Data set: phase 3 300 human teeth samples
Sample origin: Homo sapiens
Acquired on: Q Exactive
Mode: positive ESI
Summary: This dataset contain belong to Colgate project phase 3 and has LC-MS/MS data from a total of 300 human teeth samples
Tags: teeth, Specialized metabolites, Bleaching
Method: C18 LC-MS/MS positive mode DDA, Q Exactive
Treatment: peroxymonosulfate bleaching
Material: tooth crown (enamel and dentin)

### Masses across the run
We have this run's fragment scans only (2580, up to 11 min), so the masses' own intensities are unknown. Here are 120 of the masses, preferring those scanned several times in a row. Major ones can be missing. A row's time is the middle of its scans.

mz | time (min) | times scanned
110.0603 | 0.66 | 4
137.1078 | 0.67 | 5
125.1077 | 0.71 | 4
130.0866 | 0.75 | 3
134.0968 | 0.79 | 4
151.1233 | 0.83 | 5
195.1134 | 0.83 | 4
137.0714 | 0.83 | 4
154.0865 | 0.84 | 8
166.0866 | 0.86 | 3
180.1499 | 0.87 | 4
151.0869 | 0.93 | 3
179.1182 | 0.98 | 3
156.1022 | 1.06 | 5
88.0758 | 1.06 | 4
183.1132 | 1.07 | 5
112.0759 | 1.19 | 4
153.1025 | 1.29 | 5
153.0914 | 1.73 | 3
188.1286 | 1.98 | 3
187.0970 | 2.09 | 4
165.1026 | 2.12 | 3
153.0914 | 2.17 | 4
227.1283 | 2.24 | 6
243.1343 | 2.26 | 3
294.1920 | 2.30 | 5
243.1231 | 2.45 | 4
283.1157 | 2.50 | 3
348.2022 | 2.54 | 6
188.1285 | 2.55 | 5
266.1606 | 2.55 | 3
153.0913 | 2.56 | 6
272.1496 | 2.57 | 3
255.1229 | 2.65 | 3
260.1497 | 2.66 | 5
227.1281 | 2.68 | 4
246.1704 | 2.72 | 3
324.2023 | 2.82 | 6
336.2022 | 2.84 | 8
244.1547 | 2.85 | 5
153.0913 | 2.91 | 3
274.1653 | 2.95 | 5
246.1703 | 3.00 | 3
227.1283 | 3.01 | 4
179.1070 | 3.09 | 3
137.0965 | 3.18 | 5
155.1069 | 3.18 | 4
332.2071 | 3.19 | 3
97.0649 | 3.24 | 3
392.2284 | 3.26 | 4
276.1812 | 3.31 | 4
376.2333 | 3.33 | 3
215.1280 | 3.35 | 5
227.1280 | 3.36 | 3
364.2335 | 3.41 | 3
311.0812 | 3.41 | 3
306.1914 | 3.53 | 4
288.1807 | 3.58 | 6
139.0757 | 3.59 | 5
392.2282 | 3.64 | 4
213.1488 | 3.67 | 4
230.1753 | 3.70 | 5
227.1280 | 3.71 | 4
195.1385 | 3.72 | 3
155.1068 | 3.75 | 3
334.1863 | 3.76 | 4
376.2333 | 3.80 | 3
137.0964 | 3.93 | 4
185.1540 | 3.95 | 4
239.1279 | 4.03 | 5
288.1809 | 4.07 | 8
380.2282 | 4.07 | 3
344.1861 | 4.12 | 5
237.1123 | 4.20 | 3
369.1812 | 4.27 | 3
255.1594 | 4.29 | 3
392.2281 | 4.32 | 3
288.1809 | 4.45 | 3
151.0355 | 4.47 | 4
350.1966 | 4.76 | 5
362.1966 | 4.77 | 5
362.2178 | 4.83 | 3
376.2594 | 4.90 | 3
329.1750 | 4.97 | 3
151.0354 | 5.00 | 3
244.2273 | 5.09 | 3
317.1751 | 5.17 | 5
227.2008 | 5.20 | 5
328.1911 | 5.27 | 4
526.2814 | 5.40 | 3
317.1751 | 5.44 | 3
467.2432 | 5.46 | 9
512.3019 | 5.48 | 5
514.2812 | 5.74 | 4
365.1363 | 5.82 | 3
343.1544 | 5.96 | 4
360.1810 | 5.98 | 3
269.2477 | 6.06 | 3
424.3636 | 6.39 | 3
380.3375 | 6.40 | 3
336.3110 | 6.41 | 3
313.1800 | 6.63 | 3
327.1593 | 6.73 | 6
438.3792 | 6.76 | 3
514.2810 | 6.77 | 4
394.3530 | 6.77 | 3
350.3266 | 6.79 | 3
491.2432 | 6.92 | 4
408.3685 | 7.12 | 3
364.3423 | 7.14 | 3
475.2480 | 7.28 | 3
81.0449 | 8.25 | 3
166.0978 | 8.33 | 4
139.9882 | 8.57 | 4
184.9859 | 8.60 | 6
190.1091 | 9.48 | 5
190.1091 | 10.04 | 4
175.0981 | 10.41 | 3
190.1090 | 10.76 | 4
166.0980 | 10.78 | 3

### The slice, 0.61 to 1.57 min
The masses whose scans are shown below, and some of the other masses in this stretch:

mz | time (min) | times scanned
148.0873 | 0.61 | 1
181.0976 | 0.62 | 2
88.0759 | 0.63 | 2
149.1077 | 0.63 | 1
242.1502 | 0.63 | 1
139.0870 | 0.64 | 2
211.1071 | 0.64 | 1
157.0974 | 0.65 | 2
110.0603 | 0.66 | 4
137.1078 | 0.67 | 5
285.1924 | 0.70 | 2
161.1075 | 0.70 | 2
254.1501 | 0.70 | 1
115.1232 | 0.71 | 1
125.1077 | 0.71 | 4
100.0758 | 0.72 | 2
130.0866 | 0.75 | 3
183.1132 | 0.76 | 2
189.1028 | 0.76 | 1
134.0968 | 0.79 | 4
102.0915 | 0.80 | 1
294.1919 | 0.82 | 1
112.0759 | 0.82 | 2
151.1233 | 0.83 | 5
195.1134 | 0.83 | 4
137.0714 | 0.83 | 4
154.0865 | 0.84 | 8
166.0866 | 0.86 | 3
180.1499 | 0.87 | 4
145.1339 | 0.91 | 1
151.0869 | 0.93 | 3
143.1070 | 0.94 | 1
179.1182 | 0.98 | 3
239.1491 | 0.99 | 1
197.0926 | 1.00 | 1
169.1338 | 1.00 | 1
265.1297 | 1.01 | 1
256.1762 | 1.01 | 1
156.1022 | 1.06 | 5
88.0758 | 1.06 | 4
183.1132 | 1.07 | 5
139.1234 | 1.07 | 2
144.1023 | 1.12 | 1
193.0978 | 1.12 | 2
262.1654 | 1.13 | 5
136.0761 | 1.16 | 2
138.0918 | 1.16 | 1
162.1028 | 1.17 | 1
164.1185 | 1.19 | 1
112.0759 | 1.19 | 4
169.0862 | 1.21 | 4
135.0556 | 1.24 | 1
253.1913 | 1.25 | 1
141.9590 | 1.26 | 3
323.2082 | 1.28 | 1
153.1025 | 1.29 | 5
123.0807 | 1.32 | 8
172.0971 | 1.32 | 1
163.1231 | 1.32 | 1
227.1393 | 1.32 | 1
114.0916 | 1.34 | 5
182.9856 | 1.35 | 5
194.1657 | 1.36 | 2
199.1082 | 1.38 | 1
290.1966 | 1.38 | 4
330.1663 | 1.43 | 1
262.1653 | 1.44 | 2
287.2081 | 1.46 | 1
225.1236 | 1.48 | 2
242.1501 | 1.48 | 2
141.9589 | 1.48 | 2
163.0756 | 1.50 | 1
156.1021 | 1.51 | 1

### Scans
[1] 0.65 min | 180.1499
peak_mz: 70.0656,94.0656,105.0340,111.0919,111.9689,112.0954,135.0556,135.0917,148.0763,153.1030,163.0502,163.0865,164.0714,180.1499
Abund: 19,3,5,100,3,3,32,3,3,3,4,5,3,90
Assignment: Tentative composition C10H18N3+. Estimated probability 0.76.
Assigned peaks: 70.0656: C4H8N+; 111.0919: C6H11N2+ loss of C4H7N; 180.1499: C10H18N3+ precursor

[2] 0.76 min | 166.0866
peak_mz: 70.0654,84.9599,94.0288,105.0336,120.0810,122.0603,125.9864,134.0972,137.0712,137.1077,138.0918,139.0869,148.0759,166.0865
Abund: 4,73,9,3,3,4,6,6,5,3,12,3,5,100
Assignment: Ion formula C9H12NO2+; adduct and structure open.

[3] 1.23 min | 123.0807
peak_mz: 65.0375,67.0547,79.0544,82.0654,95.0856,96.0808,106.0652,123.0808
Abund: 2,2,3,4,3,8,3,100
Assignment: Likely formula C8H10O ([M+H]+, ion C8H11O+).

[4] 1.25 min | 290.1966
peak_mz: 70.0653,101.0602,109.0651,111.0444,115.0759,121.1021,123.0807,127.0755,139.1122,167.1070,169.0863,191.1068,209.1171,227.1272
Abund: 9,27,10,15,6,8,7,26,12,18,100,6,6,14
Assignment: Tentative composition C14H28NO5+. Much of the strong signal is not assigned to this ion.

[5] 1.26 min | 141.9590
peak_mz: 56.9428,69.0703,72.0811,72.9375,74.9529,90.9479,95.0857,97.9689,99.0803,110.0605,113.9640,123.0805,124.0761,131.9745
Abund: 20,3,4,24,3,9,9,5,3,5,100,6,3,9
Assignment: Likely iron adduct ion: FeC3H4NO2+. Estimated probability 0.97.

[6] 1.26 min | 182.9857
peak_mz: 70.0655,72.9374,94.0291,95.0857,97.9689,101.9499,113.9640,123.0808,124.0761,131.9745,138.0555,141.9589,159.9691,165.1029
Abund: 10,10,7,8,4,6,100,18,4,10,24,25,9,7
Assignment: Likely iron adduct ion: FeC5H7N2O2+. Estimated probability 0.70.

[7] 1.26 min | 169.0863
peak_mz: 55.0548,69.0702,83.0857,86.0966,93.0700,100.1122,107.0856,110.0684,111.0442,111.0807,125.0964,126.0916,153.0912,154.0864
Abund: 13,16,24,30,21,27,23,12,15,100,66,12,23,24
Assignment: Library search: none. Formula: undetermined. Losses from the precursor: CO2 to 125.0964, C3H2O3 to 83.0857. Low-mass fragments fit 125.0964 C8H13O+, 111.0807 C7H11O+, 111.0442 C6H7O2+, 107.0856 C8H11+, 93.0700 C7H9+, 83.0857 C6H11+, 69.0702 C5H9+, 55.0548 C4H7+.

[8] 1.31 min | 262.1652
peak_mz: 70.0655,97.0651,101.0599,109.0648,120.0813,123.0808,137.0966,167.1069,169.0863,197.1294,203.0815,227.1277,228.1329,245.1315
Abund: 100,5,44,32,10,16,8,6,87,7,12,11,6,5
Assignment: Tentative composition C12H24NO5+. Estimated probability 0.86.
Assigned peaks: 97.0651: C6H9O+; 101.0599: C5H9O2+; 109.0648: C7H9O+; 137.0966: C9H13O+; 167.1069: C10H15O2+; 169.0863: C9H13O3+; 227.1277: C12H19O4+ loss of H2O + NH3

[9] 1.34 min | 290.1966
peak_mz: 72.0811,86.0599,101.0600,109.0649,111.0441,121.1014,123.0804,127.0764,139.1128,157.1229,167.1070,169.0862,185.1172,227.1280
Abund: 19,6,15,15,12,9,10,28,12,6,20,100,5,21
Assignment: Tentative composition C14H28NO5+. Estimated probability 0.55.
Assigned peaks: 101.0600: C5H9O2+; 109.0649: C7H9O+; 111.0441: C6H7O2+; 121.1014: C9H13+; 127.0764: C7H11O2+; 139.1128: C9H15O+; 157.1229: C9H17O2+; 185.1172: C10H17O3+; 227.1280: C12H19O4+

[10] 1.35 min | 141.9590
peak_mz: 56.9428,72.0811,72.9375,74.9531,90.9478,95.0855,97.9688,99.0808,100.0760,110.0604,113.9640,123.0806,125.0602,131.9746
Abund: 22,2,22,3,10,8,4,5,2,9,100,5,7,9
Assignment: Likely iron adduct ion: FeC3H4NO2+. Estimated probability 0.97.

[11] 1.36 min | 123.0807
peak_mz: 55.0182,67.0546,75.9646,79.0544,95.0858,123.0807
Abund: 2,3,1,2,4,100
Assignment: Likely formula C8H10O ([M+H]+, ion C8H11O+). Estimated probability 0.74.
Assigned peaks: 55.0182: C3H3O+ loss of C5H8; 67.0546: C5H7+ loss of C3H4O; 79.0544: C6H7+ loss of C2H4O; 95.0858: C7H11+ loss of CO
Ranked candidates for C8H10O [M+H]+: 2,3-dimethylhex-2-en-4-ynal, CC#CC(C)=C(C)C=O, p=5%; 3-[(1R,2R)-2-ethenylcyclopropyl]prop-2-enal, C=CC1CC1C=CC=O, p=5%; 5-methyl-2-prop-1-enylidene-3H-furan, CC=C=C1CC=C(C)O1, p=4%; 3-cyclopent-3-en-1-ylprop-2-enal, O=CC=CC1CC=CC1, p=3%; not listed, p=83%

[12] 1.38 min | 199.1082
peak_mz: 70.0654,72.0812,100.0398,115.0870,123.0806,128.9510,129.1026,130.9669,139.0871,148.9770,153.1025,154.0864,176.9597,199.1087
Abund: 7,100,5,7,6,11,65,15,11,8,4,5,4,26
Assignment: Ion formula C9H15N2O3+; adduct and structure open. Estimated probability 1.00. Class: Carboxylic acids and derivatives.
Assigned peaks: 70.0654: C4H8N+; 72.0812: C4H10N+; 100.0398: C4H6NO2+ loss of C5H9NO; 115.0870: C5H11N2O+ loss of C4H4O2; 129.1026: C6H13N2O+ loss of C3H2O2; 139.0871: C7H11N2O+ loss of C2H4O2; 153.1025: C8H13N2O+ loss of CH2O2; 154.0864: C8H12NO2+ loss of CH3NO; 199.1087: C9H15N2O3+ precursor

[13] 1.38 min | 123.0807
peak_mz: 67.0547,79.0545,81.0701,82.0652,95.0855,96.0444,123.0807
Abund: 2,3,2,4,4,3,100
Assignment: Likely formula C8H10O ([M+H]+, ion C8H11O+). Estimated probability 0.77.
Assigned peaks: 67.0547: C5H7+ loss of C3H4O; 79.0545: C6H7+ loss of C2H4O; 81.0701: C6H9+ loss of C2H2O; 95.0855: C7H11+ loss of CO

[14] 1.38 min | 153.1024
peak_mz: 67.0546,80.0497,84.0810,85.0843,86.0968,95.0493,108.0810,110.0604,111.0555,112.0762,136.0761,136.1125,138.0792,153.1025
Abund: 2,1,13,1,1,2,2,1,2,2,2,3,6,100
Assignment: Ion formula C8H13N2O+; adduct and structure open. Estimated probability 1.00.
Assigned peaks: 67.0546: C5H7+ loss of C3H6N2O; 80.0497: C5H6N+ loss of C3H7NO; 84.0810: C5H10N+ loss of C3H3NO; 86.0968: C5H12N+ loss of C3HNO; 95.0493: C6H7O+ loss of C2H6N2; 108.0810: C7H10N+ loss of CH3NO; 110.0604: C6H8NO+ loss of C2H5N; 111.0555: C5H7N2O+ loss of C3H6; 112.0762: C6H10NO+ loss of C2H3N; 136.0761: C8H10NO+ loss of NH3; 138.0792: C7H10N2O+•; 153.1025: C8H13N2O+ precursor

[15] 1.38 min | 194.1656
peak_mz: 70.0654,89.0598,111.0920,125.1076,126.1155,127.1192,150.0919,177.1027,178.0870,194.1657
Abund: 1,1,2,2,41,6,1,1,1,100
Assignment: Tentative composition C11H20N3+. This ion alone may not settle the call. Estimated probability 0.88.
Assigned peaks: 111.0920: C6H11N2+ loss of C5H9N; 125.1076: C7H13N2+ loss of C4H7N; 194.1657: C11H20N3+ precursor

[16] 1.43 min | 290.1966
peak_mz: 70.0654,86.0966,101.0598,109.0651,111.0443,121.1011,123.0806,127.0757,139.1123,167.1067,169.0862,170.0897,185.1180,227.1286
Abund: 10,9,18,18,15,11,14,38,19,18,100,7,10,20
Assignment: Tentative composition C14H28NO5+. Estimated probability 0.55.
Assigned peaks: 101.0598: C5H9O2+; 109.0651: C7H9O+; 111.0443: C6H7O2+; 121.1011: C9H13+; 127.0757: C7H11O2+; 139.1123: C9H15O+; 185.1180: C10H17O3+; 227.1286: C12H19O4+

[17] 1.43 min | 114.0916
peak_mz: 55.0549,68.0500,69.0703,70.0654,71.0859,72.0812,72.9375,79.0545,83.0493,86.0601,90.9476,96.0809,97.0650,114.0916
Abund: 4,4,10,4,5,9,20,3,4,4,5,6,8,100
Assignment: Likely formula C6H11NO ([M+H]+, ion C6H12NO+). Estimated probability 0.85.
Assigned peaks: 55.0549: C4H7+ loss of C2H5NO; 68.0500: C4H6N+ loss of C2H6O; 69.0703: C5H9+ loss of CH3NO; 70.0654: C4H8N+ loss of C2H4O; 71.0859: C5H11+ loss of HNCO; 72.0812: C4H10N+ loss of C2H2O; 79.0545: C6H7+ loss of H2O + NH3; 83.0493: C5H7O+ loss of CH5N; 86.0601: C4H8NO+ loss of C2H4; 96.0809: C6H10N+ loss of H2O; 97.0650: C6H9O+ loss of NH3; 114.0916: C6H12NO+ precursor

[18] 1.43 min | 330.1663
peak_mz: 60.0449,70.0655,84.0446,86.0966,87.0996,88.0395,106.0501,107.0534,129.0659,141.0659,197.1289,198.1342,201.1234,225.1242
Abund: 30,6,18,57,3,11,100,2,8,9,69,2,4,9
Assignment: Ion formula C14H24N3O6+; adduct and structure open. Estimated probability 1.00. Class: Carboxylic acids and derivatives.
Assigned peaks: 60.0449: C2H6NO+; 70.0655: C4H8N+; 84.0446: C4H6NO+; 86.0966: C5H12N+; 88.0395: C3H6NO2+; 106.0501: C3H8NO3+; 129.0659: C5H9N2O2+; 141.0659: C6H9N2O2+; 197.1289: C10H17N2O2+; 201.1234: C9H17N2O3+; 225.1242: C11H17N2O3+
Ranked candidates: Glu-Leu-Ser, CC(C)CC(NC(=O)C(N)CCC(=O)O)C(=O)NC(CO)C(=O)O as [M+H-H2O]+, p=12%; CC(C)CC(NC(=O)C1CCC(=O)N1)C(=O)NC(CO)C(=O)O as [M+H]+ (in silico), p=7%; Glu-Ile-Ser, CCC(C)C(NC(=O)C(N)CCC(=O)O)C(=O)NC(CO)C(=O)O as [M+H-H2O]+, p=4%; not listed, p=77%

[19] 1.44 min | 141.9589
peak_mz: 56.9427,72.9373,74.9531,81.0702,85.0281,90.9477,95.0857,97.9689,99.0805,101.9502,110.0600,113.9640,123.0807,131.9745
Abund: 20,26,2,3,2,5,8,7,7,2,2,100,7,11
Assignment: Likely iron adduct ion: FeC3H4NO2+. Estimated probability 0.97.

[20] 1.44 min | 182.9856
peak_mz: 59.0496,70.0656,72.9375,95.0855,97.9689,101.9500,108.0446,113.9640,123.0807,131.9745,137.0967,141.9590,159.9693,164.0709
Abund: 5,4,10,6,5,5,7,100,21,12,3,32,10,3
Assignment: Likely iron adduct ion: FeC5H7N2O2+. Estimated probability 0.70.

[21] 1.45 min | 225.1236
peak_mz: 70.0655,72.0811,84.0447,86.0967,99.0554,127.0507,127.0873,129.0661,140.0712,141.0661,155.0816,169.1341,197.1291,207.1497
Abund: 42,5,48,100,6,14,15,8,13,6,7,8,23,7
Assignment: Ion formula C11H17N2O3+; adduct and structure open. Estimated probability 0.99.
Assigned peaks: 70.0655: C4H8N+; 72.0811: C4H10N+; 84.0447: C4H6NO+; 86.0967: C5H12N+; 99.0554: C4H7N2O+; 127.0507: C5H7N2O2+ loss of C6H10O; 127.0873: C6H11N2O+ loss of C5H6O2; 129.0661: C5H9N2O2+ loss of C6H8O; 140.0712: C7H10NO2+ loss of C4H7NO; 141.0661: C6H9N2O2+ loss of C5H8O; 155.0816: C7H11N2O2+ loss of C4H6O; 169.1341: C9H17N2O+ loss of C2O2; 197.1291: C10H17N2O2+ loss of CO

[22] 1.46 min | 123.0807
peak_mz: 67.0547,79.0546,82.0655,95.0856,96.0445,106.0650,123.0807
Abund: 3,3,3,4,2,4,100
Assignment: Ion formula C8H11O+; adduct and structure open. A better scan would help confirm this. Estimated probability 0.94.
Assigned peaks: 67.0547: C5H7+ loss of C3H4O; 79.0546: C6H7+ loss of C2H4O; 95.0856: C7H11+ loss of CO
Ranked candidates for C8H10O [M+H]+: 4-methylidene-2-oxatricyclo[3.2.1.01,3]octane, C=C1C2CCC3(C2)OC13, p=5%; 2-(2-methylcyclopent-2-en-1-ylidene)acetaldehyde, CC1=CCCC1=CC=O, p=3%; 4-methylidenebicyclo[3.2.0]heptan-6-one, C=C1CCC2CC(=O)C12, p=3%; not listed, p=89%

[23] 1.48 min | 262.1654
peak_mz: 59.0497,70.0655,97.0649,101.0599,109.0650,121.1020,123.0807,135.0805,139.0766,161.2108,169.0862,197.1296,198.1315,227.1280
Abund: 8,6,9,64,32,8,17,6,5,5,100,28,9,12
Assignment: Tentative composition C12H24NO5+. Estimated probability 0.62.
Assigned peaks: 59.0497: C3H7O+; 97.0649: C6H9O+; 101.0599: C5H9O2+; 109.0650: C7H9O+; 121.1020: C9H13+; 135.0805: C9H11O+; 139.0766: C8H11O2+; 169.0862: C9H13O3+; 227.1280: C12H19O4+ loss of H2O + NH3

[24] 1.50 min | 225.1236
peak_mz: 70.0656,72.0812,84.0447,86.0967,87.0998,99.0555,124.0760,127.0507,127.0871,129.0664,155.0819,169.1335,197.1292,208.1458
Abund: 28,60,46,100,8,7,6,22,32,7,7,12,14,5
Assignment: Likely formula C11H16N2O3 ([M+H]+, ion C11H17N2O3+). Estimated probability 0.77. Class: Carboxylic acids and derivatives.
Assigned peaks: 70.0656: C4H8N+; 72.0812: C4H10N+; 84.0447: C4H6NO+; 86.0967: C5H12N+; 99.0555: C4H7N2O+; 124.0760: C7H10NO+; 127.0507: C5H7N2O2+ loss of C6H10O; 127.0871: C6H11N2O+ loss of C5H6O2; 129.0664: C5H9N2O2+ loss of C6H8O; 155.0819: C7H11N2O2+ loss of C4H6O; 169.1335: C9H17N2O+ loss of C2O2; 197.1292: C10H17N2O2+ loss of CO

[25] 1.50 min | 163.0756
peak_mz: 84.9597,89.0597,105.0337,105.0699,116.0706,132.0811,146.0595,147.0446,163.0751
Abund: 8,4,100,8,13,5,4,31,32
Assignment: Likely formula C10H10O2 ([M+H]+, ion C10H11O2+). Estimated probability 0.91.
Assigned peaks: 105.0337: C7H5O+ loss of C3H6O; 105.0699: C8H9+ loss of C2H2O2; 147.0446: C9H7O2+ loss of CH4; 163.0751: C10H11O2+ precursor
Ranked candidates for C10H10O2 [M+H]+: 3-methyl-4H-chromen-5-ol, CC1=COc2cccc(O)c2C1, p=39%; Benzoylacetone, CC(=O)CC(=O)c1ccccc1, p=23%; 1-(7-methoxycyclohepta-1,3,4,6-tetraen-1-yl)ethanone, COC1=CC=C=CC=C1C(C)=O, p=9%; Allyl benzoate, C=CCOC(=O)c1ccccc1, p=5%; not listed, p=24%

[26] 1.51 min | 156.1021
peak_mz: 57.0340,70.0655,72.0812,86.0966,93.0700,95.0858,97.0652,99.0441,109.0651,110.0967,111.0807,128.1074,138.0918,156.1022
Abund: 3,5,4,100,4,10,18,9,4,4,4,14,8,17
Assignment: Likely formula C8H13NO2 ([M+H]+, ion C8H14NO2+). Estimated probability 0.87.
Assigned peaks: 70.0655: C4H8N+ loss of C4H6O2; 86.0966: C5H12N+ loss of C3H2O2; 93.0700: C7H9+ loss of CH5NO2; 95.0858: C7H11+ loss of CH3NO2; 97.0652: C6H9O+ loss of C2H5NO; 99.0441: C5H7O2+ loss of C3H7N; 128.1074: C7H14NO+ loss of CO; 138.0918: C8H12NO+ loss of H2O; 156.1022: C8H14NO2+ precursor

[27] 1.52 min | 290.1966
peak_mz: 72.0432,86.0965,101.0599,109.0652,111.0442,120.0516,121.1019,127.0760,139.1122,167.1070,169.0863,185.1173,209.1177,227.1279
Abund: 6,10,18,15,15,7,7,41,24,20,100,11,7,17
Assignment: Tentative composition C14H28NO5+. Estimated probability 0.55.
Assigned peaks: 101.0599: C5H9O2+; 109.0652: C7H9O+; 111.0442: C6H7O2+; 121.1019: C9H13+; 127.0760: C7H11O2+; 139.1122: C9H15O+; 185.1173: C10H17O3+; 209.1177: C12H17O3+; 227.1279: C12H19O4+

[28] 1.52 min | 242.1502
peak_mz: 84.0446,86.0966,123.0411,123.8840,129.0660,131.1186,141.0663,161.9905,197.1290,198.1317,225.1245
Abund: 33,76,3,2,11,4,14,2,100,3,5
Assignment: Tentatively CC(C)CC1NC(=O)C(CCC(N)=O)NC1=O or a related isomer (C11H19N3O3, [M+H]+). Estimated probability 0.51. Class: Carboxylic acids and derivatives.
Assigned peaks: 84.0446: C4H6NO+; 86.0966: C5H12N+; 129.0660: C5H9N2O2+; 141.0663: C6H9N2O2+; 197.1290: C10H17N2O2+ loss of CH3NO; 225.1245: C11H17N2O3+ loss of NH3

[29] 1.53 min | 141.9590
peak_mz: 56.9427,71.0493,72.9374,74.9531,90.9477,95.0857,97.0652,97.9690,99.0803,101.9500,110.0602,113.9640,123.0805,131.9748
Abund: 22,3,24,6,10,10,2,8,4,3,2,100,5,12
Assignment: Likely iron adduct ion: FeC3H4NO2+. Estimated probability 0.97.

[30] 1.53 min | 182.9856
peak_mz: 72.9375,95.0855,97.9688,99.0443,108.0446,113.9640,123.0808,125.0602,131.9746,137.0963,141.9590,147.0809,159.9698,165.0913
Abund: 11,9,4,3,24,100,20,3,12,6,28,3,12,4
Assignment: Likely iron adduct ion: FeC5H7N2O2+. Estimated probability 0.87.

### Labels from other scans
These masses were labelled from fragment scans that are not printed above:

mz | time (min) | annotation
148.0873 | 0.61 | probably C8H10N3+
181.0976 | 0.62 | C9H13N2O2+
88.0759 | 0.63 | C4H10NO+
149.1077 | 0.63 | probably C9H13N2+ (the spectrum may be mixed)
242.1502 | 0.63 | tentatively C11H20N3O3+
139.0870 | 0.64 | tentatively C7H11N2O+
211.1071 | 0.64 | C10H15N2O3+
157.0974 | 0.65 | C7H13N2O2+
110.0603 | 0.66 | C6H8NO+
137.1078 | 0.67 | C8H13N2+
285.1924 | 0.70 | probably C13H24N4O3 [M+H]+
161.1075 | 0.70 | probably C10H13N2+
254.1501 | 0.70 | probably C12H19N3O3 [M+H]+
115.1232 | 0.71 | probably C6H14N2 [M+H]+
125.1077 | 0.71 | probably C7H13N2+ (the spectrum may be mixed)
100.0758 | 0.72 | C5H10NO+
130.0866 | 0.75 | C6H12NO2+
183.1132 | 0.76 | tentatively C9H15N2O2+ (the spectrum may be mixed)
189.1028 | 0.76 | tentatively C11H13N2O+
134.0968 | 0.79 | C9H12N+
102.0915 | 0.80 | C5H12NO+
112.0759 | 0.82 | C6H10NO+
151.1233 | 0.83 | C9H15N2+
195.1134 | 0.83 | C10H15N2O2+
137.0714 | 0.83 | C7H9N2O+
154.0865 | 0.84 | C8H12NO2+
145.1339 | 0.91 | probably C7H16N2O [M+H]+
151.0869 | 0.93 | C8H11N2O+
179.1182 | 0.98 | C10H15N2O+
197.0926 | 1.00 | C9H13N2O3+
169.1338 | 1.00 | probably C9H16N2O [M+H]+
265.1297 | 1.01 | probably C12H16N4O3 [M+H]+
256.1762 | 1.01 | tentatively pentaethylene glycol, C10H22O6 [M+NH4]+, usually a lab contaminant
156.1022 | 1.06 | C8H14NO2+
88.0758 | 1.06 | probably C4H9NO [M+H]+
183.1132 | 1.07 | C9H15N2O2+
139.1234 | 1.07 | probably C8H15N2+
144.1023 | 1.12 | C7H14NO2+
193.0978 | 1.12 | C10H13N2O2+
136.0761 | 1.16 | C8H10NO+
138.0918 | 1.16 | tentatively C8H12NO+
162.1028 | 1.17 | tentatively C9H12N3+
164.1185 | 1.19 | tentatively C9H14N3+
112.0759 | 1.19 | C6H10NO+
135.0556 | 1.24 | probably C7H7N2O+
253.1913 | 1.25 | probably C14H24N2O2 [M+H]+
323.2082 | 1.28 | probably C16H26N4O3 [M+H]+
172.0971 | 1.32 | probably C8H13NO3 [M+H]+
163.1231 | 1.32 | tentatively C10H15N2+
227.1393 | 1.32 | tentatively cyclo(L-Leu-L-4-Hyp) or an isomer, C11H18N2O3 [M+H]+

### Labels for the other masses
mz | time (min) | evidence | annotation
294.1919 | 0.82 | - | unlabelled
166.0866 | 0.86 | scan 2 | probably C9H12NO2+
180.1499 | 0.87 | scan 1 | tentatively C10H18N3+
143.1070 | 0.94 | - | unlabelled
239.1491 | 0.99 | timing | probably [M+H]+ of the molecule that gives 256.1762 (tentatively pentaethylene glycol), usually a lab contaminant
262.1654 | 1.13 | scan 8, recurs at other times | tentatively C12H24NO5+ (perhaps background, or a peak's tail)
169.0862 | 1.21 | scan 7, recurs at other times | unlabelled (perhaps background, or a peak's tail)
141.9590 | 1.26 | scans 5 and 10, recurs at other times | probably an iron adduct ion (perhaps background, or a peak's tail)
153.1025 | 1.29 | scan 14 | C8H13N2O+
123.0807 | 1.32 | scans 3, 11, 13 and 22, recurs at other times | probably C8H10O [M+H]+ (perhaps background, or a peak's tail)
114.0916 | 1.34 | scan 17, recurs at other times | probably C6H11NO [M+H]+ (perhaps background, or a peak's tail)
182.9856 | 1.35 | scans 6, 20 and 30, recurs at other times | probably an iron adduct ion (perhaps background, or a peak's tail)
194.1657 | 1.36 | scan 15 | tentatively C11H20N3+
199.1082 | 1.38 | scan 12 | C9H15N2O3+
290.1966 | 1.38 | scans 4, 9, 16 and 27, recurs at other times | tentatively C14H28NO5+ (the spectrum may be mixed) (perhaps background, or a peak's tail)
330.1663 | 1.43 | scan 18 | C14H24N3O6+
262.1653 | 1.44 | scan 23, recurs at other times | tentatively C12H24NO5+ (perhaps background, or a peak's tail)
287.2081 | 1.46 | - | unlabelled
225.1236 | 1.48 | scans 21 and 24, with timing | probably [M+H-NH3]+ of the molecule that gives 242.1501 (tentatively CC(C)CC1NC(=O)C(CCC(N)=O)NC1=O or an isomer)
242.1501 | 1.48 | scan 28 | tentatively CC(C)CC1NC(=O)C(CCC(N)=O)NC1=O or an isomer, C11H19N3O3 [M+H]+
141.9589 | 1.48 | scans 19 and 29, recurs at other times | probably an iron adduct ion (perhaps background, or a peak's tail)
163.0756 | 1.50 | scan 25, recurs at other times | probably C10H10O2 [M+H]+ (perhaps background, or a peak's tail)
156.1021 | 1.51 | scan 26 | probably C8H13NO2 [M+H]+

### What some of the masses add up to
- At 1.01 min, 2 masses probably come from one molecule, tentatively pentaethylene glycol (C10H22O6), usually a lab contaminant: 256.1762 [M+NH4]+ and 239.1491 [M+H]+.
- At 1.48 min, 2 masses probably come from one molecule, tentatively CC(C)CC1NC(=O)C(CCC(N)=O)NC1=O or an isomer (C11H19N3O3): 242.1501 [M+H]+ and 225.1236 [M+H-NH3]+.